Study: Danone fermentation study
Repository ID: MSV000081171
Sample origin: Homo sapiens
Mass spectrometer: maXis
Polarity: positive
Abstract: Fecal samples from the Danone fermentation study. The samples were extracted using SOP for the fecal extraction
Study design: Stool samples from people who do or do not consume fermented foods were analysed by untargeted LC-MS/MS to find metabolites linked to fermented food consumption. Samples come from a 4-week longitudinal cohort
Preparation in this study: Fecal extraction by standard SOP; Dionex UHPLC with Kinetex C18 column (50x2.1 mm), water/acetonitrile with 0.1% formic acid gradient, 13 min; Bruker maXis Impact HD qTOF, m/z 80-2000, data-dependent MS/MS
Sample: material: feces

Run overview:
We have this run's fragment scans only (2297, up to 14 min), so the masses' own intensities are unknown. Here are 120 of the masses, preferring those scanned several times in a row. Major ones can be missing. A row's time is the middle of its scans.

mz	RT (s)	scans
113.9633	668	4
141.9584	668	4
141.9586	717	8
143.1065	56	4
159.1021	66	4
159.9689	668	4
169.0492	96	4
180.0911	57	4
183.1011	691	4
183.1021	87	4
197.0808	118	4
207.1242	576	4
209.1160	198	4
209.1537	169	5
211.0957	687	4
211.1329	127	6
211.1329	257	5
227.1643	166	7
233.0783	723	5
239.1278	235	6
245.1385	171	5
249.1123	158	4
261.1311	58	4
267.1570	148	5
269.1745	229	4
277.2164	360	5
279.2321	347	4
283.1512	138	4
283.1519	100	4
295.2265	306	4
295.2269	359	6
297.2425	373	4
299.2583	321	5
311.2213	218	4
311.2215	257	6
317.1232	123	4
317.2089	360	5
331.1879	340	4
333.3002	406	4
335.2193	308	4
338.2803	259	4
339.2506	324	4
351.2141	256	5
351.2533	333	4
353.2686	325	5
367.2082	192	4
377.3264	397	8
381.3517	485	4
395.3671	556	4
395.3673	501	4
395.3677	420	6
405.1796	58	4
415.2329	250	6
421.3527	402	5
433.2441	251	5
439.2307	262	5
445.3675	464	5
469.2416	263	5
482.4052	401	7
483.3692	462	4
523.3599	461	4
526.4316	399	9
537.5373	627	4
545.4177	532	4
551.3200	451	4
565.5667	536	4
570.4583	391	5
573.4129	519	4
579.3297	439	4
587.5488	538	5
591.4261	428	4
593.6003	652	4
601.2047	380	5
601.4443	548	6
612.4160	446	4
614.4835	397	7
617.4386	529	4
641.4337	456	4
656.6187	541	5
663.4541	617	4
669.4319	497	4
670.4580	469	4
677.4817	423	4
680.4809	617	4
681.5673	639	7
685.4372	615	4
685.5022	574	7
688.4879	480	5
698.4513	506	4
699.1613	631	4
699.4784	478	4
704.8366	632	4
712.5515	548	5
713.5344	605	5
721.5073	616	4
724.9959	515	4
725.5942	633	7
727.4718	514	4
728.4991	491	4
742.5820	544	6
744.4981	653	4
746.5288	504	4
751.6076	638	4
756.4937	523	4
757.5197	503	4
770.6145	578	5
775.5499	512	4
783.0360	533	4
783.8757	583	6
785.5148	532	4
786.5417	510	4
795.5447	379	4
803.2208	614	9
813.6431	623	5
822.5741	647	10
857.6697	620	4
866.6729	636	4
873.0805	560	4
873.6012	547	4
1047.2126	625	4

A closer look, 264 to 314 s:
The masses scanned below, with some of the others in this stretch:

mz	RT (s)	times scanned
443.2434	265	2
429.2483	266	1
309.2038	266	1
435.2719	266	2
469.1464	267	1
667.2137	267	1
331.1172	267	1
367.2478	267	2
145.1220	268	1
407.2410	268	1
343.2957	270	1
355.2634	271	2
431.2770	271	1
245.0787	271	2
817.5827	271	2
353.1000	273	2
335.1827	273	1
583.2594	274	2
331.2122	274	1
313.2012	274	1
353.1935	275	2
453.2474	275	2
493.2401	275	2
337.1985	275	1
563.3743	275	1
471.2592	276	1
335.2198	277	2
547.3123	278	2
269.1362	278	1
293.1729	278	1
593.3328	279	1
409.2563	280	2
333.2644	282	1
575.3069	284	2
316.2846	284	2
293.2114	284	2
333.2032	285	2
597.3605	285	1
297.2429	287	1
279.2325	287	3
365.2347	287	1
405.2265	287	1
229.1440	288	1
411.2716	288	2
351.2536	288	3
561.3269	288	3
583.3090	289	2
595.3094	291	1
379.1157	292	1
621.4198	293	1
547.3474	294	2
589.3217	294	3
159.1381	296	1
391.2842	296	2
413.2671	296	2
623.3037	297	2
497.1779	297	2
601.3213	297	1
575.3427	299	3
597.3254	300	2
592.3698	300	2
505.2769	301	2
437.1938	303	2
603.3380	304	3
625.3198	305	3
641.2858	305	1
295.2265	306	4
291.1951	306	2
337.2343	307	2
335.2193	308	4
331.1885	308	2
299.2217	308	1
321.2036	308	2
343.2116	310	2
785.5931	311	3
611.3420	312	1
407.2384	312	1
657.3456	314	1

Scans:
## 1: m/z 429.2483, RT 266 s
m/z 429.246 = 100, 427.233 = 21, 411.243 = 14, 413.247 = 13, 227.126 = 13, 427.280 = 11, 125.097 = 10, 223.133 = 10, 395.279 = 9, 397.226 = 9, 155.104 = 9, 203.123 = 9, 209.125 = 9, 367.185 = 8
Not annotated.

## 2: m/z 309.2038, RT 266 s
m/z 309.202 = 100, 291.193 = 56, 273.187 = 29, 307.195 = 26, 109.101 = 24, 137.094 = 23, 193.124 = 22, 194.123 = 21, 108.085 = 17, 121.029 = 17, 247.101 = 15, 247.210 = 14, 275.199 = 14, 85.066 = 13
Ion formula probably C16H30NaO4+.

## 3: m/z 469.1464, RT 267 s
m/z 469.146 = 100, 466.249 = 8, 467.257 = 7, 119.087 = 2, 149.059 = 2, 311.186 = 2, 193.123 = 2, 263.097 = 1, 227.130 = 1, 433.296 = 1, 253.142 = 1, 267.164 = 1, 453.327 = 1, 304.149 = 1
Ion formula probably C23H26NaO9+. This scan alone may not settle the call.

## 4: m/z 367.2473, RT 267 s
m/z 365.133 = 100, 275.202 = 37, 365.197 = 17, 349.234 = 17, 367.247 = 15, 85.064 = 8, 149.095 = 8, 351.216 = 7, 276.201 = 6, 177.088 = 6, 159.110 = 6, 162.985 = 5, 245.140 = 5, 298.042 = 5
Ion formula probably C21H35O5+.

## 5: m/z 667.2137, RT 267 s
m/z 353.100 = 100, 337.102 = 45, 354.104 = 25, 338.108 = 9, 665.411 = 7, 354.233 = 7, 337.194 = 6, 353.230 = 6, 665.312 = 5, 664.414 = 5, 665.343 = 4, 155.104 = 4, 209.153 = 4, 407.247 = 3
Candidate ion formulas, none certain: C33H35N2O13+, score 0.17.

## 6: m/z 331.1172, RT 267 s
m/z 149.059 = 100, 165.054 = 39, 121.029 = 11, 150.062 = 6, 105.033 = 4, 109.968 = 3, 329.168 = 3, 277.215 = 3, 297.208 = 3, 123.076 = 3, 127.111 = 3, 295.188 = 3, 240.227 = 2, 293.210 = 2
C18H19O6+; most likely C18H18O6 as [M+H]+. No structure assigned. This scan alone may not settle the call.
Annotated peaks: 149.059 C9H9O2+ | 165.054 C9H9O3+

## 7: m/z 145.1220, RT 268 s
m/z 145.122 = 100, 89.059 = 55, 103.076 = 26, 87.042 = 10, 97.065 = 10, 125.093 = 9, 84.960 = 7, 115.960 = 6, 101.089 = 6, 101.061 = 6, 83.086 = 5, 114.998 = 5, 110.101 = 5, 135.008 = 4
C8H17O2+; most likely C8H16O2 as [M+H]+. No structure assigned. This scan alone may not settle the call.
Possible structures for C8H16O2 [M+H]+ (probability): 0.21 octanoate, CCCCCCCC(=O)O | 0.05 6-Methylheptanoic acid, CC(C)CCCCC(=O)O | 0.04 Methyl heptanoate, CCCCCCC(=O)OC | 0.70 other
Annotated peaks: 83.086 C6H11+ (C2H6O2 lost) | 97.065 C6H9O+ | 103.076 C5H11O2+ (C3H6 lost) | 145.122 precursor

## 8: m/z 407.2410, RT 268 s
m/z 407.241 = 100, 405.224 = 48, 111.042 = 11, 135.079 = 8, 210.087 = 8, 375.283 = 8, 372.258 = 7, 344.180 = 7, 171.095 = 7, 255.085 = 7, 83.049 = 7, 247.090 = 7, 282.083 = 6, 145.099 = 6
Ion formula probably C21H36NaO6+. This scan alone may not settle the call.

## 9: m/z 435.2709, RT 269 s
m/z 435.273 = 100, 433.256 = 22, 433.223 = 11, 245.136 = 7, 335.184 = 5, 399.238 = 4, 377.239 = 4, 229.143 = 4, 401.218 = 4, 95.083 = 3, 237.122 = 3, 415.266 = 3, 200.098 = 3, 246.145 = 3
Losses from the precursor: HF to 415.266.

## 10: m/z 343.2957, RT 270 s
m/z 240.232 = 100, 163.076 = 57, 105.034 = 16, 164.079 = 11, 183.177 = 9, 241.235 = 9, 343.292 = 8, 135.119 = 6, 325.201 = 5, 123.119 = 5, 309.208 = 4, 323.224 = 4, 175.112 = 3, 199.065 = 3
Ion formula probably C19H39N2O3+. This scan alone may not settle the call.
Annotated peaks: 105.034 C7H5O+ | 163.076 C10H11O2+ | 240.232 C15H30NO+ | 343.292 precursor

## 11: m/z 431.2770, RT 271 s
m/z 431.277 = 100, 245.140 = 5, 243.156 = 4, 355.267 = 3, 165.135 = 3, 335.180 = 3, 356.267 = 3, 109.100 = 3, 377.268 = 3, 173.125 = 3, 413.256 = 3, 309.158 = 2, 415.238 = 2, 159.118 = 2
Ion formula probably C24H40NaO5+.

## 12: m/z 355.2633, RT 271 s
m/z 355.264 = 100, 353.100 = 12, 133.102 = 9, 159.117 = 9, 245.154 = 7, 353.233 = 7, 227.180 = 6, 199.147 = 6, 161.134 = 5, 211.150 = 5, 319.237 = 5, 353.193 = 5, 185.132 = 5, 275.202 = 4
Ion formula probably C24H35O2+. This scan alone may not settle the call.

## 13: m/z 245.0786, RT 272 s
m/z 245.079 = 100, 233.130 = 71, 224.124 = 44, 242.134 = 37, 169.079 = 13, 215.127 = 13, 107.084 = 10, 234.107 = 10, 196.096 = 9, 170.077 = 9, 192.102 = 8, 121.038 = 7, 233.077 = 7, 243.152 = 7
Ion formula probably C12H14NaO4+. Much of the strong signal is not assigned to this ion.

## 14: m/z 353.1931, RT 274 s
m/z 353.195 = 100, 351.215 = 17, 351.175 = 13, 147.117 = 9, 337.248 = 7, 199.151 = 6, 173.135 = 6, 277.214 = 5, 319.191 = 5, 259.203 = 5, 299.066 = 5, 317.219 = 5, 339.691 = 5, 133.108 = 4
Ion formula probably C17H30NaO6+. Another ion of the same compound would help confirm this.

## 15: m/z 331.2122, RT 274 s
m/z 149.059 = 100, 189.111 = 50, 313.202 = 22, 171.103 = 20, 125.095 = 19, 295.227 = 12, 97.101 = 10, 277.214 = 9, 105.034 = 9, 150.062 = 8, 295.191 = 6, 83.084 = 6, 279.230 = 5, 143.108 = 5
Ion formula probably C17H31O6+. Another ion of the same compound would help confirm this.
Annotated peaks: 97.101 C7H13+ | 105.034 C7H5O+ | 149.059 C9H9O2+ | 295.191 C17H27O4+ (2 H2O lost) | 313.202 C17H29O5+ (H2O lost)

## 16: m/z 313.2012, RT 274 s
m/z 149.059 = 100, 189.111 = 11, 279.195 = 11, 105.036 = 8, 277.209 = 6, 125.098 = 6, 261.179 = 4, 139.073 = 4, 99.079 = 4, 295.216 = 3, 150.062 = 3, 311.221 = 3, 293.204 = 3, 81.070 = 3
Ion formula probably C17H29O5+.
Possible structures for C17H28O5 [M+H]+ (probability): 0.08 7-O-methylkoninginin D, CCCCCCC(O)C1CC(OC)C2=C(O1)C(O)CCC2=O | 0.05 CC(C)CCCCCC(=O)OC(=O)C1CCCCC1C(=O)O | 0.87 other
Annotated peaks: 149.059 C9H9O2+

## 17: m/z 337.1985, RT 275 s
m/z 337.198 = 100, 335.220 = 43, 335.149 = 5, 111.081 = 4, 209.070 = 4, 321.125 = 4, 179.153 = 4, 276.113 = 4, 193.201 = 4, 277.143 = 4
Ion formula probably C17H30NaO5+. Another ion of the same compound would help confirm this.

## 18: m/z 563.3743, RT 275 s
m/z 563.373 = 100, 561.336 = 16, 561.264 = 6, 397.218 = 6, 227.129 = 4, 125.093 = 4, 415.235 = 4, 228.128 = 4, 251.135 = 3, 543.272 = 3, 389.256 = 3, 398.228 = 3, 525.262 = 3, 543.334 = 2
Ion formula probably C27H56NaO10+. Another ion of the same compound would help confirm this.

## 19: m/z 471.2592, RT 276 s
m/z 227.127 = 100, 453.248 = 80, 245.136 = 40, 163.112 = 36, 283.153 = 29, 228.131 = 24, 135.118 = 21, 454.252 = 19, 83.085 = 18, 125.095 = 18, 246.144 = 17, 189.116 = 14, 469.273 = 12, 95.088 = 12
Ion formula probably C24H39O9+. This scan alone may not settle the call.
Annotated peaks: 83.085 C6H11+ | 125.095 C8H13O+ | 163.112 C11H15O+ | 227.127 C12H19O4+ | 283.153 C15H23O5+ | 453.248 C24H37O8+ (H2O lost)

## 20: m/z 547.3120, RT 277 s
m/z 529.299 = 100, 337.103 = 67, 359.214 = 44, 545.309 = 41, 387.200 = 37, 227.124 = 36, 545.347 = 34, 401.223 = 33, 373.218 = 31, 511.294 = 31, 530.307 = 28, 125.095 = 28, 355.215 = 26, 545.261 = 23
Losses from the precursor: H2O to 529.299.

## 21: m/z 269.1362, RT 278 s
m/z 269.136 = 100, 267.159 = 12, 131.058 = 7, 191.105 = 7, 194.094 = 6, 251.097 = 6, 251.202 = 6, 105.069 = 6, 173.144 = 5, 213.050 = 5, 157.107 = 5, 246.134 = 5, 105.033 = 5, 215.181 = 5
Composition C12H22NaO5+; not identified further. Another ion of the same compound would help confirm this.

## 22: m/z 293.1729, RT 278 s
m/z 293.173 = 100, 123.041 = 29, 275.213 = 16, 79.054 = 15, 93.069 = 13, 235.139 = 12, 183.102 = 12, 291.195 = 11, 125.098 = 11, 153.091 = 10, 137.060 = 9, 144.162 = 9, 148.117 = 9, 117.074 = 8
Ion formula probably C15H26NaO4+. This scan alone may not settle the call.

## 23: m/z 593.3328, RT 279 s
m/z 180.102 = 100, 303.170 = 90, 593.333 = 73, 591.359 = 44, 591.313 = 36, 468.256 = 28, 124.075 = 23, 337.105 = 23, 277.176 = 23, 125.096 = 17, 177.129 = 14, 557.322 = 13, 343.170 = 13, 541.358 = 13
C33H45N4O6+; most likely C33H44N4O6 as [M+H]+. No structure assigned. Likely class: Tetrapyrroles and derivatives.
Possible structures for C33H44N4O6 [M+H]+ (probability): 0.47 Urobilinogen, CCC1=C(C)C(Cc2[nH]c(Cc3[nH]c(CC4NC(=O)C(C)=C4CC)c(C)c3CCC(=O)O)c(CCC(=O)O)c2C)NC1=O | 0.53 other
Annotated peaks: 124.075 C5H8N4+• | 125.096 C8H13O+ | 180.102 C10H14NO2+ | 277.176 C12H25N2O5+ | 303.170 C17H23N2O3+ | 337.105 C18H15N3O4+• | 343.170 C24H23O2+ | 593.333 precursor

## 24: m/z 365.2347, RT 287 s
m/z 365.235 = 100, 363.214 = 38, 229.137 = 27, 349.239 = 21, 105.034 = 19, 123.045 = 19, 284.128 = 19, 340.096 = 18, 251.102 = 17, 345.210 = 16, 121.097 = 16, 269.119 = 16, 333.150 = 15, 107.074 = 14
Small ions: 121.097 C4H13N2O2+.

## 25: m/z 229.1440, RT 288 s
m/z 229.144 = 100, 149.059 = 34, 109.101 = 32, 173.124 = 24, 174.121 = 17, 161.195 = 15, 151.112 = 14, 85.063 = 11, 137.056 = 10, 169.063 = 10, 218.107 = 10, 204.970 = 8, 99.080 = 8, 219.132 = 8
Ion formula probably C12H21O4+. This scan alone may not settle the call.

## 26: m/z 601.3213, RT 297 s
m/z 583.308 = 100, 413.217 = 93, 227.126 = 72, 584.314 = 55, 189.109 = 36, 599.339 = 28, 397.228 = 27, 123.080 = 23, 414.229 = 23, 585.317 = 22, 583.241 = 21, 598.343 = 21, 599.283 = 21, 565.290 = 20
Unknown.

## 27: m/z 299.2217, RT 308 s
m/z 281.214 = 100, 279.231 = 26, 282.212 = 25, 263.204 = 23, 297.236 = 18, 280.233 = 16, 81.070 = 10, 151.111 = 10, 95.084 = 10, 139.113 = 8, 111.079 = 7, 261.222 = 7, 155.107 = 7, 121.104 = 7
Composition C17H31O4+; not identified further.

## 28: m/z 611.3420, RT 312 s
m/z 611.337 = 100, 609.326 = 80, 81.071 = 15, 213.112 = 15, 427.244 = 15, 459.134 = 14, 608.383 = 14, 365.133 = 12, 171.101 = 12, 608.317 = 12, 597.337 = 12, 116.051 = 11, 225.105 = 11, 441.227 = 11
Unknown.

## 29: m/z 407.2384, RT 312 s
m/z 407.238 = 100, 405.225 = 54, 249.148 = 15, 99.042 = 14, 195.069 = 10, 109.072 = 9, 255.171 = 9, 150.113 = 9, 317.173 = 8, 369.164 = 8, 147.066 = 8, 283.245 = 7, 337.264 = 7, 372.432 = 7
Small ions: 150.113 C6H16NO3+.

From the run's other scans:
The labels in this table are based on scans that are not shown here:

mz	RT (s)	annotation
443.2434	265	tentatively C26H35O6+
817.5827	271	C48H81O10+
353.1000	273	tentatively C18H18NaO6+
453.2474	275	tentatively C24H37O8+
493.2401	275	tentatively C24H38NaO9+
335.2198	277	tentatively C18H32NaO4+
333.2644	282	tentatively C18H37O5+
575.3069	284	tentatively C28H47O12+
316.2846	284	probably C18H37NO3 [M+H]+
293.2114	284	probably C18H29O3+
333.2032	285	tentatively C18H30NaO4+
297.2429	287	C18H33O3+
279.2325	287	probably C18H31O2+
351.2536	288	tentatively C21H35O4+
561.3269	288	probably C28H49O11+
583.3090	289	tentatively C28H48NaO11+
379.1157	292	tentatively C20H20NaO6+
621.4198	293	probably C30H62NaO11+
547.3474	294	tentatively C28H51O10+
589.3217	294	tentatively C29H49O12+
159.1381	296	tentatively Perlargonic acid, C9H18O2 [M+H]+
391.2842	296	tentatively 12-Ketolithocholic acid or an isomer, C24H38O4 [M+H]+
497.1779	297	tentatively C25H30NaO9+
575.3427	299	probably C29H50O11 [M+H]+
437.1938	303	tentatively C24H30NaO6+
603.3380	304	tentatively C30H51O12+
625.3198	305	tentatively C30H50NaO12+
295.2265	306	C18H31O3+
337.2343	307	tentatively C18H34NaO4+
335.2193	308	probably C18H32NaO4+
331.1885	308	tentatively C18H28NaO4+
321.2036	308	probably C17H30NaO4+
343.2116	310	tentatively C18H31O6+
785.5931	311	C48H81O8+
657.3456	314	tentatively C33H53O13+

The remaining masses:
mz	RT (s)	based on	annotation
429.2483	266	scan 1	unknown
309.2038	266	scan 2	tentatively C16H30NaO4+
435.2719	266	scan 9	unknown
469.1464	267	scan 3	tentatively C23H26NaO9+
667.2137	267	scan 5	unknown
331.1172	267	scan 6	probably C18H18O6 [M+H]+
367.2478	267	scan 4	tentatively C21H35O5+
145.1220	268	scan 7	probably C8H16O2 [M+H]+
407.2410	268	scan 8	tentatively C21H36NaO6+
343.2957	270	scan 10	tentatively C19H39N2O3+
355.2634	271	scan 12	tentatively C24H35O2+
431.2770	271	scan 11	tentatively C24H40NaO5+
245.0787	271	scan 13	tentatively C12H14NaO4+ (the spectrum may be mixed)
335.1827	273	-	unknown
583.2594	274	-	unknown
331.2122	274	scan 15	tentatively C17H31O6+
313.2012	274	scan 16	tentatively C17H29O5+
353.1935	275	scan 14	tentatively C17H30NaO6+
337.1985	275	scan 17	tentatively C17H30NaO5+
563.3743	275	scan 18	tentatively C27H56NaO10+
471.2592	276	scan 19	tentatively C24H39O9+
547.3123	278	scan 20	unknown
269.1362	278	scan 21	probably C12H22NaO5+
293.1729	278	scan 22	tentatively C15H26NaO4+
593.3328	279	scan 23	probably C33H44N4O6 [M+H]+
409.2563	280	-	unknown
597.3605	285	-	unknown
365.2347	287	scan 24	unknown
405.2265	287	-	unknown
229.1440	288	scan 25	tentatively C12H21O4+
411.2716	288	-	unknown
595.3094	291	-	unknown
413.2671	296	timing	probably [M+Na]+ of the molecule that gives 391.2842 (tentatively 12-Ketolithocholic acid or an isomer)
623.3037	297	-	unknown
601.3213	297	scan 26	unknown
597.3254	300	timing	probably [M+Na]+ of the molecule that gives 575.3427 (C29H50O11)
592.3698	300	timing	probably [M+NH4]+ of the molecule that gives 575.3427 (C29H50O11)
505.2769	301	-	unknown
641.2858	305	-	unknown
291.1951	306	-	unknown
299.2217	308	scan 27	probably C17H31O4+
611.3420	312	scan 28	unknown
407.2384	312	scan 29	unknown

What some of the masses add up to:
- At 296 s, 2 masses probably come from one molecule, tentatively 12-Ketolithocholic acid or an isomer (C24H38O4): 391.2842 [M+H]+ and 413.2671 [M+Na]+.
- At 299 s, 3 masses probably come from one molecule, C29H50O11: 575.3427 [M+H]+, 597.3254 [M+Na]+ and 592.3698 [M+NH4]+.